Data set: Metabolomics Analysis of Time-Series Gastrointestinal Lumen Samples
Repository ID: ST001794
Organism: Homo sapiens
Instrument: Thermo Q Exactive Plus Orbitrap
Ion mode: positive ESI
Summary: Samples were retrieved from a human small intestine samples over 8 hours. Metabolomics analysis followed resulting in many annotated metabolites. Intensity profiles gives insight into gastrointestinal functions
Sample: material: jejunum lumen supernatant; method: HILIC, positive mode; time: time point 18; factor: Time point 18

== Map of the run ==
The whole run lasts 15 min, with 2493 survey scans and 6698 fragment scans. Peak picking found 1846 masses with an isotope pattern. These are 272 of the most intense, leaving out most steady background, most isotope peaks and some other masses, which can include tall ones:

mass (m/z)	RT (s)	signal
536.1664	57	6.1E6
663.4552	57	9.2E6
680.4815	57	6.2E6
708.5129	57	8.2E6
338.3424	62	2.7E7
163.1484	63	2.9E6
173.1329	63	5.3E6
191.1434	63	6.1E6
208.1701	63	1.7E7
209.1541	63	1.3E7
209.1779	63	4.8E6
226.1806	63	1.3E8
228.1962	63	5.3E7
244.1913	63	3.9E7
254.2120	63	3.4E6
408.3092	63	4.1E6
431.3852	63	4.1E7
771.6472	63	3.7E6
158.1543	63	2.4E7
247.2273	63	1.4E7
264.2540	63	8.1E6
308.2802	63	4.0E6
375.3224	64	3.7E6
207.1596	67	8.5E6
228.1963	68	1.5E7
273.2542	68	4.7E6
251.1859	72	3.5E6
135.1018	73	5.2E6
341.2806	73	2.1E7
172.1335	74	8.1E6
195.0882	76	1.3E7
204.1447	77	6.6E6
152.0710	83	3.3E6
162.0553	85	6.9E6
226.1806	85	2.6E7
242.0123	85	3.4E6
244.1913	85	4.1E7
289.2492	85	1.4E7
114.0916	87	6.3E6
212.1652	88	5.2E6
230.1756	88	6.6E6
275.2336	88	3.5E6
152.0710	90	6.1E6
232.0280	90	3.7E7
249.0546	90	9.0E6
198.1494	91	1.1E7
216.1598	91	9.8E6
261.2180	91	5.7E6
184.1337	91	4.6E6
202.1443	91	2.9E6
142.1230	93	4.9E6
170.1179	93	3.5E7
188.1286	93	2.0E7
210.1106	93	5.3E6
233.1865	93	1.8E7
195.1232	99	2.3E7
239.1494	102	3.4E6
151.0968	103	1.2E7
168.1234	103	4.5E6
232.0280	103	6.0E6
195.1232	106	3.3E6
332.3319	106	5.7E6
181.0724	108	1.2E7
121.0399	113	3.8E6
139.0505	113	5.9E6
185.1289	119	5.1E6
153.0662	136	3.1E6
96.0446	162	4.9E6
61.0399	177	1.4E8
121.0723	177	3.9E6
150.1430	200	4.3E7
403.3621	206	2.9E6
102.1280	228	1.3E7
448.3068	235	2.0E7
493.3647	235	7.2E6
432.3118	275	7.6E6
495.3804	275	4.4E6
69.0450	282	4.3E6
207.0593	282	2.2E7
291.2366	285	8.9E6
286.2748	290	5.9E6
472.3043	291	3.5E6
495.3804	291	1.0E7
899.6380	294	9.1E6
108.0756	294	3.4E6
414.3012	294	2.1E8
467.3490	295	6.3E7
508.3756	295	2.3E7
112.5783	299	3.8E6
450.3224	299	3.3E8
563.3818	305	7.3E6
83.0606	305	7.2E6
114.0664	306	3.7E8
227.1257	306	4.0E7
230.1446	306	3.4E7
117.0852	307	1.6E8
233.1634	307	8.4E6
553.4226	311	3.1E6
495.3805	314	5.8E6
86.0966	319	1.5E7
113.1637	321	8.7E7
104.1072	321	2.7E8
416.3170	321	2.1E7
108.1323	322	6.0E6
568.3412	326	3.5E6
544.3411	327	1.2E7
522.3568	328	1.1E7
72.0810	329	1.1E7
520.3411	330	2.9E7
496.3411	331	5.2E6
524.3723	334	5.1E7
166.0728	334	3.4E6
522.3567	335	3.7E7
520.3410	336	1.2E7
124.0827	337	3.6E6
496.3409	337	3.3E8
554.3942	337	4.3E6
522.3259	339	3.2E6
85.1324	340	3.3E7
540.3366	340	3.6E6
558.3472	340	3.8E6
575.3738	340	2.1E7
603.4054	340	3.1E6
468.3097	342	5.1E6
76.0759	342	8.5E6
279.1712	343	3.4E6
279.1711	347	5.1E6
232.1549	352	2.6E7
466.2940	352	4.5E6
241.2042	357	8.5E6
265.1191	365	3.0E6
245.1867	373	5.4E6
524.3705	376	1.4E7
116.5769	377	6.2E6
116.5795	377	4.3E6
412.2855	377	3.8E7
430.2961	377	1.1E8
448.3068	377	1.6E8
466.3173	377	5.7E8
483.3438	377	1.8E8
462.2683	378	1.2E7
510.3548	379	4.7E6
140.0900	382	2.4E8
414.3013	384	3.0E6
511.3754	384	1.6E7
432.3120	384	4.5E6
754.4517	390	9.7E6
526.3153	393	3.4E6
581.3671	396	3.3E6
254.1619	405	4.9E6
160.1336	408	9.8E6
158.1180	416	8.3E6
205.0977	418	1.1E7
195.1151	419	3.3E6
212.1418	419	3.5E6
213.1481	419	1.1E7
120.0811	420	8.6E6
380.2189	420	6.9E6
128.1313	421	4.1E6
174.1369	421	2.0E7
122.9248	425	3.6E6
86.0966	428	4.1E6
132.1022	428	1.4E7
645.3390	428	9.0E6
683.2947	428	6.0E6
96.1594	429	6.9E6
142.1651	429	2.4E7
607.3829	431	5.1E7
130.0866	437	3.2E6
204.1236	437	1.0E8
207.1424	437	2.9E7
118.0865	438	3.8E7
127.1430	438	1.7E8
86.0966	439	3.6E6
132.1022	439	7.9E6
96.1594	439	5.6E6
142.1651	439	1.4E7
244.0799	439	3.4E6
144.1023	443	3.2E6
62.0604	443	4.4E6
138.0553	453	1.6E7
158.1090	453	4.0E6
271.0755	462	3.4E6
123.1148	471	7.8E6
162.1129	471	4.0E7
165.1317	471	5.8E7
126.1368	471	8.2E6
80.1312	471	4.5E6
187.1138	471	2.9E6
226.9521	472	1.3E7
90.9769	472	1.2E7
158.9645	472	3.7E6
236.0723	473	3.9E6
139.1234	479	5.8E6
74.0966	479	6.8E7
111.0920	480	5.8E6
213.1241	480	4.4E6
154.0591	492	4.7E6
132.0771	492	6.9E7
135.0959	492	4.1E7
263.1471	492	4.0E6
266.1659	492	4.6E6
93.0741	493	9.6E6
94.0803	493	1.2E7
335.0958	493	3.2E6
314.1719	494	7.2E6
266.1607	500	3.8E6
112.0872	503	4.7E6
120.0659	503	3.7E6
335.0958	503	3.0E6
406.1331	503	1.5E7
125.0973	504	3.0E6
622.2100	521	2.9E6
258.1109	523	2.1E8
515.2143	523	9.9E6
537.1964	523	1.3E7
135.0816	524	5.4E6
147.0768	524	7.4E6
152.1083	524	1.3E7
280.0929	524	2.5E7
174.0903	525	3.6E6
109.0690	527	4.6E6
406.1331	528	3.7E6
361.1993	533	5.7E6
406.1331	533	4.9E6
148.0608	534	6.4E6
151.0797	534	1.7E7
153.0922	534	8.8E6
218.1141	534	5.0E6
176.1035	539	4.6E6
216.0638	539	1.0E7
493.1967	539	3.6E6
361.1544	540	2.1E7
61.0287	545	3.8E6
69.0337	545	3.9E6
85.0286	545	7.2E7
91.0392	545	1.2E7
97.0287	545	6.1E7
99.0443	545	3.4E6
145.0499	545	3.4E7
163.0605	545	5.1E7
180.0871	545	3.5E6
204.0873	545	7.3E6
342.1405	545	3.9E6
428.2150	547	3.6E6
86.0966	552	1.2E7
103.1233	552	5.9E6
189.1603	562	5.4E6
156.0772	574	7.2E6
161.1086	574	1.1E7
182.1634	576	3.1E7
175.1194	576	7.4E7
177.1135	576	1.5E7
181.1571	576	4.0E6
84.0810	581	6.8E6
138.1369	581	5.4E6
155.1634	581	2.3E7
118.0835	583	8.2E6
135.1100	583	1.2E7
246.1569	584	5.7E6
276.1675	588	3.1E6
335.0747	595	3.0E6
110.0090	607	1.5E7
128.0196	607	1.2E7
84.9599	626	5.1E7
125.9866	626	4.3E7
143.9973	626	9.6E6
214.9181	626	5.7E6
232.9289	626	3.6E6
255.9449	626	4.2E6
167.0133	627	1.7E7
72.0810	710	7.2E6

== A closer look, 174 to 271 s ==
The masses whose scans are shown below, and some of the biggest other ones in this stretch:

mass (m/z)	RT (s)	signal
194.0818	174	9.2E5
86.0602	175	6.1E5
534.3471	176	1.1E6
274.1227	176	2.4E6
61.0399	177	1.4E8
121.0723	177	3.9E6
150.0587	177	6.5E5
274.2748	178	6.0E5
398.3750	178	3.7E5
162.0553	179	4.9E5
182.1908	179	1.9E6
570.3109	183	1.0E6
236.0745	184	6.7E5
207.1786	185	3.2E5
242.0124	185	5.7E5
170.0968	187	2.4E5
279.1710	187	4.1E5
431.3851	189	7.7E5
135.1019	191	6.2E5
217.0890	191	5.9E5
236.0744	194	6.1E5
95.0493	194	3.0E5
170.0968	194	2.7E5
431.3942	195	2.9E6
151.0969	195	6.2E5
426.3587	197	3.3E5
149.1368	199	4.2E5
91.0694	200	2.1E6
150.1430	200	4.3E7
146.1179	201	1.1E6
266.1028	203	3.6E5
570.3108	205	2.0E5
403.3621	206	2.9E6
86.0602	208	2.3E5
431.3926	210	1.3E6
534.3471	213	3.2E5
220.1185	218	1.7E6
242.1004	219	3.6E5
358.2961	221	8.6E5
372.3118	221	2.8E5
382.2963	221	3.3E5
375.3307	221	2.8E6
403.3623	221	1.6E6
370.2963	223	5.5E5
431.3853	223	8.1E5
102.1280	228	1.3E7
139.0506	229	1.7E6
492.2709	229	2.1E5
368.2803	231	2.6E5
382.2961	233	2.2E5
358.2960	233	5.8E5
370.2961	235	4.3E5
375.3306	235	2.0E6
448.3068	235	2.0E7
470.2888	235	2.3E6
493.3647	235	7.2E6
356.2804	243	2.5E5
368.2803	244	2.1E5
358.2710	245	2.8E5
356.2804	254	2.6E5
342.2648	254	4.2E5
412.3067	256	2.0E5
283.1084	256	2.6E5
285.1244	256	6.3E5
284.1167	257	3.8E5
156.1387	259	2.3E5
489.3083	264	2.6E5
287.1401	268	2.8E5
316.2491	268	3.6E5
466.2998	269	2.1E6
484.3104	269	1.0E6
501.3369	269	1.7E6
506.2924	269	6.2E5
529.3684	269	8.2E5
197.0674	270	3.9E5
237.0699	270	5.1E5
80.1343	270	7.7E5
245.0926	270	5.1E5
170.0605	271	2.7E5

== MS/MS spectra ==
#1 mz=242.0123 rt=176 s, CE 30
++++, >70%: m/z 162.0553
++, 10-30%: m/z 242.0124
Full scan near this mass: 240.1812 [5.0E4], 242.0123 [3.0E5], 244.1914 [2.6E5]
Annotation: Ion formula probably C9H8NO5S+.
Peak formulas, by exact mass:
- 162.0553 C9H8NO2+ loss of SO3
- 242.0124 precursor

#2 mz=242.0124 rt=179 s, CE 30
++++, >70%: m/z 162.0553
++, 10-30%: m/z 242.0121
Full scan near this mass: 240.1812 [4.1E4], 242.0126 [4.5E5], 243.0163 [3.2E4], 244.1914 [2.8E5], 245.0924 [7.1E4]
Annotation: Ion formula probably C9H8NO5S+. This scan alone may not settle the call.
Peak formulas, by exact mass:
- 162.0553 C9H8NO2+ loss of SO3
- 242.0121 precursor

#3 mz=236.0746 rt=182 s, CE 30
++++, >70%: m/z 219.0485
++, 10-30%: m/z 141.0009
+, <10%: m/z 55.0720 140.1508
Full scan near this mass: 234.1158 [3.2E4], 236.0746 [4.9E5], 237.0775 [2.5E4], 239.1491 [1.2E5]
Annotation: Ion formula probably C12H14NO2S+.
Peak formulas, by exact mass:
- 141.0009 C6H5O2S+ loss of C6H9N
- 219.0485 C12H11O2S+ loss of NH3

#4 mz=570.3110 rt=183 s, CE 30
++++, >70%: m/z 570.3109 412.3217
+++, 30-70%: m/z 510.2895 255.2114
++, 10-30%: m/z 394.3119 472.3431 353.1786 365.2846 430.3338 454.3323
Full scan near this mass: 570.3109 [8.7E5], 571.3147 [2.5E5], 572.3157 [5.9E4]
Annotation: C29H48NO8S+; most likely C29H47NO8S as [M+H]+. No structure assigned.
Peak formulas, by exact mass:
- 255.2114 C19H27+
- 353.1786 C19H29O4S+
- 365.2846 C26H37O+
- 394.3119 C27H40NO+
- 412.3217 C27H42NO2+
- 430.3338 C27H44NO3+
- 472.3431 C29H46NO4+ loss of H2O4S
- 510.2895 C27H44NO6S+ loss of C2H4O2
- 570.3109 precursor

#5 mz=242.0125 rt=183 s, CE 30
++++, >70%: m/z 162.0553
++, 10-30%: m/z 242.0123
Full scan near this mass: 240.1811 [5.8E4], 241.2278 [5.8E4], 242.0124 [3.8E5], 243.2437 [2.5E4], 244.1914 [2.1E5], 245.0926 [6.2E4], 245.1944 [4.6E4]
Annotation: Ion formula probably C9H8NO5S+. This scan alone may not settle the call.
Peak formulas, by exact mass:
- 162.0553 C9H8NO2+ loss of SO3
- 242.0123 precursor

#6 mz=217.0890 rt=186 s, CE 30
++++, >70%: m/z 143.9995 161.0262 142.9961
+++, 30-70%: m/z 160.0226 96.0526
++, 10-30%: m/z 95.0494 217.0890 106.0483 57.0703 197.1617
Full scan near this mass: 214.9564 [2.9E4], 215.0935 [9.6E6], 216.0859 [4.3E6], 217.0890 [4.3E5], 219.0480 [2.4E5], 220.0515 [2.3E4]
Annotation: Likely magnesium adduct ion: MgC4H16N3O4Na+.

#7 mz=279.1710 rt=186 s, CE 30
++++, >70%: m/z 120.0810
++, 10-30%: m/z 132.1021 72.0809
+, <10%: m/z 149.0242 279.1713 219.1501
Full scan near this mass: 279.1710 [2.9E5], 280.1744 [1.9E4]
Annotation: C15H23N2O3+; most likely C15H22N2O3 as [M+H]+. No structure assigned. Class: Carboxylic acids and derivatives.
Peak formulas, by exact mass:
- 72.0809 C4H10N+
- 120.0810 C8H10N+
- 132.1021 C6H14NO2+
- 149.0242 C8H5O3+
- 219.1501 C13H19N2O+ loss of C2H4O2
- 279.1713 precursor

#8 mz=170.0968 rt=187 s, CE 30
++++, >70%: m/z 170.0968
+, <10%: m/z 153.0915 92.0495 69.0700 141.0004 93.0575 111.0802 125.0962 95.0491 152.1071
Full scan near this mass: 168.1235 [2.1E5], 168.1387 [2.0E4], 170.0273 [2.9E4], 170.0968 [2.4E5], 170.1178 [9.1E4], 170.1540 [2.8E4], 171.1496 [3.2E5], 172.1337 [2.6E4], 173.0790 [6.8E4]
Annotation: The ion is C12H12N+.

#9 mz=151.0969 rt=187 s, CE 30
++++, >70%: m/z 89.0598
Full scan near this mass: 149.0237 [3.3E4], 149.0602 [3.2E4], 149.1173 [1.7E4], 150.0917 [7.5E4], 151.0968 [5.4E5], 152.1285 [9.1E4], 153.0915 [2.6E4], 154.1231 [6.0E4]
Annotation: C6H15O4+; most likely C6H14O4 as [M+H]+. No structure assigned.
Peak formulas, by exact mass:
- 89.0598 C4H9O2+ loss of C2H6O2
Structure candidates for C6H14O4 [M+H]+, most likely first:
- Triethylene glycol, OCCOCCOCCO 39%
- none of these 61%

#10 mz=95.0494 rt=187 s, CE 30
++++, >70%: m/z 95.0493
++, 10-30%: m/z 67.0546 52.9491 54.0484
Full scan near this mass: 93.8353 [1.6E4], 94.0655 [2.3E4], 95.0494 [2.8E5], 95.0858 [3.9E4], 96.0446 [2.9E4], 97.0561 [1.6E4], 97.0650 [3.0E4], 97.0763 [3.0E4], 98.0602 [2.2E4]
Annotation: Ion formula probably C6H7O+.

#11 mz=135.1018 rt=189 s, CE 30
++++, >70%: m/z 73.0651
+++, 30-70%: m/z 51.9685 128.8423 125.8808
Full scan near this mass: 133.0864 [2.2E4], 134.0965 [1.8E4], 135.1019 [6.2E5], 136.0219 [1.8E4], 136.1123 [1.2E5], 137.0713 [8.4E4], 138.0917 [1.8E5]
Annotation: C6H15O3+; most likely C6H14O3 as [M+H]+. No structure assigned. Some main peaks are unassigned, so the spectrum may be mixed.

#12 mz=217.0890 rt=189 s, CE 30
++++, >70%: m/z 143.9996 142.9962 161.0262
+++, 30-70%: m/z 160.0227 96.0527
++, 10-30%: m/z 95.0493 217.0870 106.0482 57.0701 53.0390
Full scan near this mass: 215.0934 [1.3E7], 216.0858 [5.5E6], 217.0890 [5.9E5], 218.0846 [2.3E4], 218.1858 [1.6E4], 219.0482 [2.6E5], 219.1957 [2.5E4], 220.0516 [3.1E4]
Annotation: Likely magnesium adduct ion: MgC4H16N3O4Na+.

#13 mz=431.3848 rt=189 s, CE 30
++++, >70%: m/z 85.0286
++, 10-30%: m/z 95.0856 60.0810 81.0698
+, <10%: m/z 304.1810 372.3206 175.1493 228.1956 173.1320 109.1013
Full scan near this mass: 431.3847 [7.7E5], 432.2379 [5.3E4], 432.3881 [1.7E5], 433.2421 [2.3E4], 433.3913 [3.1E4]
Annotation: Tentative formulas, best first: C24H51N2O4+ 0.51. Assuming C24H51N2O4+: assigned product ions: 228.1956 C13H26NO2+, 175.1493 C13H19+, 173.1320 C13H17+, 109.1013 C8H13+, 95.0856 C7H11+, 85.0286 C4H5O2+, 81.0698 C6H9+, 60.0810 C3H10N+.

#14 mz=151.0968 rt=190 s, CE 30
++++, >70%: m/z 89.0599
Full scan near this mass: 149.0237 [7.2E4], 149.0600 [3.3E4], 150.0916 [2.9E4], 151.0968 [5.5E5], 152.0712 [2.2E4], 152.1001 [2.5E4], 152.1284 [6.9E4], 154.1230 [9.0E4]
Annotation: [M+H]+ of C6H14O4; a weak lead is Triethylene glycol, OCCOCCOCCO or something close to it.
Peak formulas, by exact mass:
- 89.0599 C4H9O2+ loss of C2H6O2
Structure candidates for C6H14O4 [M+H]+, most likely first:
- Triethylene glycol, OCCOCCOCCO 46%
- none of these 54%

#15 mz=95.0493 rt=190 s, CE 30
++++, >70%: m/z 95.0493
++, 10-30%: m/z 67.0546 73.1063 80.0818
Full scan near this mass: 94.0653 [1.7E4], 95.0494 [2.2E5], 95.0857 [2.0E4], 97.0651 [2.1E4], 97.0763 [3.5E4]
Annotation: Ion formula probably C6H7O+.

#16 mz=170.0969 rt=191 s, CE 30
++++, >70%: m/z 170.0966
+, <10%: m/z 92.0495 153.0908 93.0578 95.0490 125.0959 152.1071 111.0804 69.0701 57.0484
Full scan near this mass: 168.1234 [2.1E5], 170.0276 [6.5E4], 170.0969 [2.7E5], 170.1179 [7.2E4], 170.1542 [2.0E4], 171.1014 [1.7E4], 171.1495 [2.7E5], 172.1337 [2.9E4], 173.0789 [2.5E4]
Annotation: The ion is C12H12N+.

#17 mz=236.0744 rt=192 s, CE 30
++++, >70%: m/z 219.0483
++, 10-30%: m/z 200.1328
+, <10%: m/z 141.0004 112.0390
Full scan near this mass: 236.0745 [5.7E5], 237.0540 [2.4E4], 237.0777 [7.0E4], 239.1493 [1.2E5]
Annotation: Ion formula probably C12H14NO2S+.
Peak formulas, by exact mass:
- 112.0390 C5H6NO2+
- 141.0004 C6H5O2S+ loss of C6H9N
- 219.0483 C12H11O2S+ loss of NH3

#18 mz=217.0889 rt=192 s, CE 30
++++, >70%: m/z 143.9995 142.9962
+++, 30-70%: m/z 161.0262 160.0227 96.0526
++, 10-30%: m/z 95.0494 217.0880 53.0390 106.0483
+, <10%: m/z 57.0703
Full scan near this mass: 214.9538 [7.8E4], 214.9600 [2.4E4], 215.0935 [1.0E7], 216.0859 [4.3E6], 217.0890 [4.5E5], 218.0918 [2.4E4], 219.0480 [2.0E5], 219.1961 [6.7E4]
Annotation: Likely magnesium adduct ion: MgC4H16N3O4Na+.

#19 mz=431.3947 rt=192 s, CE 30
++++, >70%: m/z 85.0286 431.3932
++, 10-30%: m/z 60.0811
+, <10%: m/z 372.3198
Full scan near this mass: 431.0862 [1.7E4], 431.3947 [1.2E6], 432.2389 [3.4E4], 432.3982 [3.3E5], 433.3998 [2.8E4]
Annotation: Low-mass fragments fit 85.0286 C4H5O2+, 60.0811 C3H10N+.

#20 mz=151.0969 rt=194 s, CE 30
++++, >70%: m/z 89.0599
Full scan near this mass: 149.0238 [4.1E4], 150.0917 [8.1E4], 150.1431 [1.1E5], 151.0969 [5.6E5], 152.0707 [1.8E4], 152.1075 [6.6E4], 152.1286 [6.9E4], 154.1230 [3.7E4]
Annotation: C6H15O4+; most likely C6H14O4 as [M+H]+. No structure assigned.
Peak formulas, by exact mass:
- 89.0599 C4H9O2+ loss of C2H6O2
Structure candidates for C6H14O4 [M+H]+, most likely first:
- Triethylene glycol, OCCOCCOCCO 39%
- none of these 61%

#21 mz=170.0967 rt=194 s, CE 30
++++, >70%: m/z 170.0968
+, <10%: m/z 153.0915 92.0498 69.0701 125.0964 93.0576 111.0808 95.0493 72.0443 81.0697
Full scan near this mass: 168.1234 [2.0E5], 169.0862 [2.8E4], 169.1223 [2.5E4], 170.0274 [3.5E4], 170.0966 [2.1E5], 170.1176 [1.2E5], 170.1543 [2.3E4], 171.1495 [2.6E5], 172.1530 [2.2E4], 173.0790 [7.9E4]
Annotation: The ion is C12H12N+.

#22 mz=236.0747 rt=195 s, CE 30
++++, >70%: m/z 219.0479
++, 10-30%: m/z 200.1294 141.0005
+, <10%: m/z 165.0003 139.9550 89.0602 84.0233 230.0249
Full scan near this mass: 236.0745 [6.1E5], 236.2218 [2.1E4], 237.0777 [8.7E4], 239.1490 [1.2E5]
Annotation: Ion formula probably C12H14NO2S+.
Peak formulas, by exact mass:
- 141.0005 C6H5O2S+ loss of C6H9N
- 165.0003 C8H5O2S+ loss of C4H9N
- 219.0479 C12H11O2S+ loss of NH3

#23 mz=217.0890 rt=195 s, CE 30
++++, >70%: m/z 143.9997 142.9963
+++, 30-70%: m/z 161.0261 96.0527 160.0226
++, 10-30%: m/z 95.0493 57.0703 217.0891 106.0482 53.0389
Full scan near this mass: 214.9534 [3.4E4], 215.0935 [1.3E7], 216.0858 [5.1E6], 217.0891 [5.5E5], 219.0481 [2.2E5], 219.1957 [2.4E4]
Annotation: Likely magnesium adduct ion: MgC4H16N3O4Na+.

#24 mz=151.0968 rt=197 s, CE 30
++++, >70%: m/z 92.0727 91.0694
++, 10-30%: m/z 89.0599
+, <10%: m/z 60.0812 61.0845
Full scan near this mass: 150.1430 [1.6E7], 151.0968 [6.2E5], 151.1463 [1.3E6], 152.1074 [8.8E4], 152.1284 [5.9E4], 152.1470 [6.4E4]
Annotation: The ion is C6H15O4+. Some main peaks are unassigned, so the spectrum may be mixed. The spectrum may be mixed.

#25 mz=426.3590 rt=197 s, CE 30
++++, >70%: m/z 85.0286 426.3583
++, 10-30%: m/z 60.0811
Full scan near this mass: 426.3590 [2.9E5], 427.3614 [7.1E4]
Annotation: Level 3: CAR 18:1 | C25H47NO4 | [M+H]+.
Peak formulas, by exact mass:
- 60.0811 C3H10N+
- 85.0286 C4H5O2+
- 426.3583 precursor

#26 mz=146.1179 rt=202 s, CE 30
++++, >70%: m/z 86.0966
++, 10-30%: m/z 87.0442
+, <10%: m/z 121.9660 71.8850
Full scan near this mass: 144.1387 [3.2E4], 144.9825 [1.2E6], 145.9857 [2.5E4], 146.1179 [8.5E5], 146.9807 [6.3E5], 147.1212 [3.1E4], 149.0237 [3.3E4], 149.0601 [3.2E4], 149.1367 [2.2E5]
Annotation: The ion is C7H16NO2+.
Peak formulas, by exact mass:
- 86.0966 C5H12N+ loss of C2H4O2
- 87.0442 C4H7O2+ loss of C3H9N

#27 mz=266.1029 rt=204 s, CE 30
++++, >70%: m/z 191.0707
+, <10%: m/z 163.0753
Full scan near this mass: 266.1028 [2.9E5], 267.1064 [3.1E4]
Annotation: The ion is C13H16NO5+.
Peak formulas, by exact mass:
- 163.0753 C10H11O2+
- 191.0707 C11H11O3+ loss of C2H5NO2

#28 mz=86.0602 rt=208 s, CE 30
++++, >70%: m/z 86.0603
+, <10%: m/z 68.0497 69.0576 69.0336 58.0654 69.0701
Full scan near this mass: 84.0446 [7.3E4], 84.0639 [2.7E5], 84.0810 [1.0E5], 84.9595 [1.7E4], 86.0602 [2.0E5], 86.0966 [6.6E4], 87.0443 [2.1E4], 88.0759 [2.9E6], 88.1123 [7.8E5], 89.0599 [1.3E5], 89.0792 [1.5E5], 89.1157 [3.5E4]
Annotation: C4H8NO+; most likely C4H7NO as [M+H]+. No structure assigned.
Peak formulas, by exact mass:
- 58.0654 C3H8N+ loss of CO
- 68.0497 C4H6N+ loss of H2O
- 69.0336 C4H5O+ loss of NH3
- 86.0603 precursor
Structure candidates for C4H7NO [M+H]+, most likely first:
- cyclopropanecarboxamide, NC(=O)C1CC1 11%
- none of these 89%

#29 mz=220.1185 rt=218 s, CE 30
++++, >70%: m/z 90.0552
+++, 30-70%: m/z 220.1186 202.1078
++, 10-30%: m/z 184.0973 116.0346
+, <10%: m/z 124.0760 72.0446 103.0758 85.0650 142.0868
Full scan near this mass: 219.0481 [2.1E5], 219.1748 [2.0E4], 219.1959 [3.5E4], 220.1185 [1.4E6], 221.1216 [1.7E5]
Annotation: Putatively pantothenic acid (C9H17NO5, [M+H]+): CC(C)(CO)C(O)C(=O)NCCC(=O)O.
Peak formulas, by exact mass:
- 72.0446 C3H6NO+
- 85.0650 C5H9O+
- 90.0552 C3H8NO2+
- 103.0758 C5H11O2+ from *C(O)C(C)(C)CO
- 116.0346 C4H6NO3+ from *C(=O)NCCC(=O)O
- 124.0760 C7H10NO+
- 142.0868 C7H12NO2+ loss of C2H6O3
- 184.0973 C9H14NO3+ loss of 2 H2O
- 202.1078 C9H16NO4+ loss of H2O
- 220.1186 precursor

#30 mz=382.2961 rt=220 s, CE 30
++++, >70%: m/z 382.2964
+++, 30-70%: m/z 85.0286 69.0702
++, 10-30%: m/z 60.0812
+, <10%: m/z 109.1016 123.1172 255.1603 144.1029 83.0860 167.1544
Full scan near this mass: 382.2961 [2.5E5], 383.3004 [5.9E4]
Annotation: The ion is C22H40NO4+.
Peak formulas, by exact mass:
- 60.0812 C3H10N+
- 69.0702 C5H9+
- 83.0860 C6H11+
- 85.0286 C4H5O2+
- 109.1016 C8H13+
- 123.1172 C9H15+
- 144.1029 C7H14NO2+
- 255.1603 C14H23O4+
- 382.2964 precursor

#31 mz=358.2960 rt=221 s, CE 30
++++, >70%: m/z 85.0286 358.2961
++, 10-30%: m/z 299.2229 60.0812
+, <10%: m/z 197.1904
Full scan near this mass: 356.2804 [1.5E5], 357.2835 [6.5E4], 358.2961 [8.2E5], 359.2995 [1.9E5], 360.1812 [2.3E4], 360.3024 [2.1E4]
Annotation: Fragments are those of a acylcarnitine. Mass fits CAR 13:0, C20H39NO4, as [M+H]+.
Peak formulas, by exact mass:
- 60.0812 C3H10N+
- 85.0286 C4H5O2+
- 197.1904 C13H25O+
- 299.2229 C17H31O4+ loss of C3H9N
- 358.2961 precursor

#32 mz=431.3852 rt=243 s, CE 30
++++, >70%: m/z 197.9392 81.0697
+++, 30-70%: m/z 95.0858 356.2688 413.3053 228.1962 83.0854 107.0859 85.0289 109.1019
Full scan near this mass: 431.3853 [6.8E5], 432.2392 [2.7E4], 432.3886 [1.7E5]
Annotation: Low-mass fragments fit 109.1019 C8H13+, 107.0859 C8H11+, 95.0858 C7H11+, 85.0289 C4H5O2+, 83.0854 C6H11+, 81.0697 C6H9+.

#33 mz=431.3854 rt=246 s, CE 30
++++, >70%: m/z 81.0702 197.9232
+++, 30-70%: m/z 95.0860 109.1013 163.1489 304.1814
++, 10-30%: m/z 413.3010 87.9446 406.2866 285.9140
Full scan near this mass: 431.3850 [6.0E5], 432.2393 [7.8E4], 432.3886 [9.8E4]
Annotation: Ion formula probably C24H51N2O4+. This scan alone may not settle the call.
Peak formulas, by exact mass:
- 81.0702 C6H9+
- 95.0860 C7H11+
- 109.1013 C8H13+
- 163.1489 C12H19+

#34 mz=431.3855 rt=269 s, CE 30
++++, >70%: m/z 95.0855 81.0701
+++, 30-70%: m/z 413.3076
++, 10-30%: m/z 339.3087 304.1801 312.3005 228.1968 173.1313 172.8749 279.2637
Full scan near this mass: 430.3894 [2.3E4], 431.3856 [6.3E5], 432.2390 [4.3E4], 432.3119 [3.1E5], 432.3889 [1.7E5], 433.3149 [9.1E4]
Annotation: Low-mass fragments fit 95.0855 C7H11+, 81.0701 C6H9+.

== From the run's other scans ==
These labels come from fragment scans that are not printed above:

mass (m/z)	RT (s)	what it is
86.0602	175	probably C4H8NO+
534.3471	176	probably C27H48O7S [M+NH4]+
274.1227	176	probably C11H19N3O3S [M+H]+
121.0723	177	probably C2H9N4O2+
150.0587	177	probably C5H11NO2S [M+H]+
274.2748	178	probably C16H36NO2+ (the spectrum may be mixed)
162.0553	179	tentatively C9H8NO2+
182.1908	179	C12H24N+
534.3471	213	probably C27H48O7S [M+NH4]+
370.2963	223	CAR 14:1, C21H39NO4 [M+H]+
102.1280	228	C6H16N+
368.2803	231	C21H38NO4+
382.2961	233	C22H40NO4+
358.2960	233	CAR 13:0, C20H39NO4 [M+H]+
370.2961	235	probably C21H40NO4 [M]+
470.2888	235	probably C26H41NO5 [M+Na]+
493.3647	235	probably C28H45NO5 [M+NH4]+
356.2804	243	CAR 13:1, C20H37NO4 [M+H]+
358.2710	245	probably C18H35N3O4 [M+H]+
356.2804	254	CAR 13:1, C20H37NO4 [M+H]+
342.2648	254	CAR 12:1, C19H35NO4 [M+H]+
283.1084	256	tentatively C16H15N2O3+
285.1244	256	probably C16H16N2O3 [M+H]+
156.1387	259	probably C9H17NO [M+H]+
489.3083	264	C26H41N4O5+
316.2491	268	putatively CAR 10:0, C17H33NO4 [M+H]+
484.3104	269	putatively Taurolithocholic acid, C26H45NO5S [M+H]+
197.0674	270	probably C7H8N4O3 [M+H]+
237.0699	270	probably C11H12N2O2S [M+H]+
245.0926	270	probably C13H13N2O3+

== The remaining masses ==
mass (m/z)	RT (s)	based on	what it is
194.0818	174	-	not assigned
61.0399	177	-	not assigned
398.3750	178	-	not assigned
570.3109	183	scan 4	probably C29H47NO8S [M+H]+
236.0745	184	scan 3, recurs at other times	tentatively C12H14NO2S+ (perhaps background, or a peak's tail)
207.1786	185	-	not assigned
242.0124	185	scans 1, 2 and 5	tentatively C9H8NO5S+
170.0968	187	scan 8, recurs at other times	probably C12H12N+ (perhaps background, or a peak's tail)
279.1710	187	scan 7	probably C15H22N2O3 [M+H]+
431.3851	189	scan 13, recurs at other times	not assigned (perhaps background, or a peak's tail)
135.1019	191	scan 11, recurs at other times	probably C6H14O3 [M+H]+ (the spectrum may be mixed) (perhaps background, or a peak's tail)
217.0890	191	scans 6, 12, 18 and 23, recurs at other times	probably a magnesium adduct ion (perhaps background, or a peak's tail)
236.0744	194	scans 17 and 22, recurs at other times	tentatively C12H14NO2S+ (perhaps background, or a peak's tail)
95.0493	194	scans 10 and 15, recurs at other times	tentatively C6H7O+ (perhaps background, or a peak's tail)
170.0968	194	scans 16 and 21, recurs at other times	probably C12H12N+ (perhaps background, or a peak's tail)
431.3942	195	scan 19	not assigned
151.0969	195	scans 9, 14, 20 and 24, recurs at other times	tentatively Triethylene glycol or an isomer, C6H14O4 [M+H]+, usually a lab contaminant (perhaps background, or a peak's tail)
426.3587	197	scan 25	CAR 18:1, C25H47NO4 [M+H]+
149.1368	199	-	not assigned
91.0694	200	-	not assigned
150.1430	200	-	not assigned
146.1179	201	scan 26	C7H16NO2+
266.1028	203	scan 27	C13H16NO5+
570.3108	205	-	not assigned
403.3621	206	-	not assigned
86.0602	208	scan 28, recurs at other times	probably C4H7NO [M+H]+ (perhaps background, or a peak's tail)
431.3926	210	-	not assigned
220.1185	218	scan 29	putatively pantothenic acid, C9H17NO5 [M+H]+
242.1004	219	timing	probably [M+Na]+ of the molecule that gives 220.1185 (putatively pantothenic acid)
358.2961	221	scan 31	CAR 13:0, C20H39NO4 [M+H]+
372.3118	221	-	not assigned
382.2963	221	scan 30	C22H40NO4+
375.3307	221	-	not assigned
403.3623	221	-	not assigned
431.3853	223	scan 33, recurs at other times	tentatively C24H51N2O4+ (perhaps background, or a peak's tail)
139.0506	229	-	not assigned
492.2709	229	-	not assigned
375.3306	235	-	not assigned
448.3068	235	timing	probably [M+H]+ of the molecule that gives 470.2888 (C26H41NO5)
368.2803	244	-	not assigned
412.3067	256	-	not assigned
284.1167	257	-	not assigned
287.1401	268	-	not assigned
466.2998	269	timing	probably [M+H-H2O]+ of the molecule that gives 484.3104 (putatively Taurolithocholic acid)
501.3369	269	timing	probably [M+NH4]+ of the molecule that gives 484.3104 (putatively Taurolithocholic acid)
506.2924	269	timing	probably [M+Na]+ of the molecule that gives 484.3104 (putatively Taurolithocholic acid)
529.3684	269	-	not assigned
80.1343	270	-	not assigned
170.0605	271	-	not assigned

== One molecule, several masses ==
- At 218 s, 2 masses probably come from one molecule, putatively pantothenic acid (C9H17NO5): 220.1185 [M+H]+ and 242.1004 [M+Na]+.
- At 235 s, 2 masses probably come from one molecule, C26H41NO5: 470.2888 [M+Na]+ and 448.3068 [M+H]+.
- At 269 s, 4 masses probably come from one molecule, putatively Taurolithocholic acid (C26H45NO5S): 484.3104 [M+H]+, 506.2924 [M+Na]+, 501.3369 [M+NH4]+ and 466.2998 [M+H-H2O]+.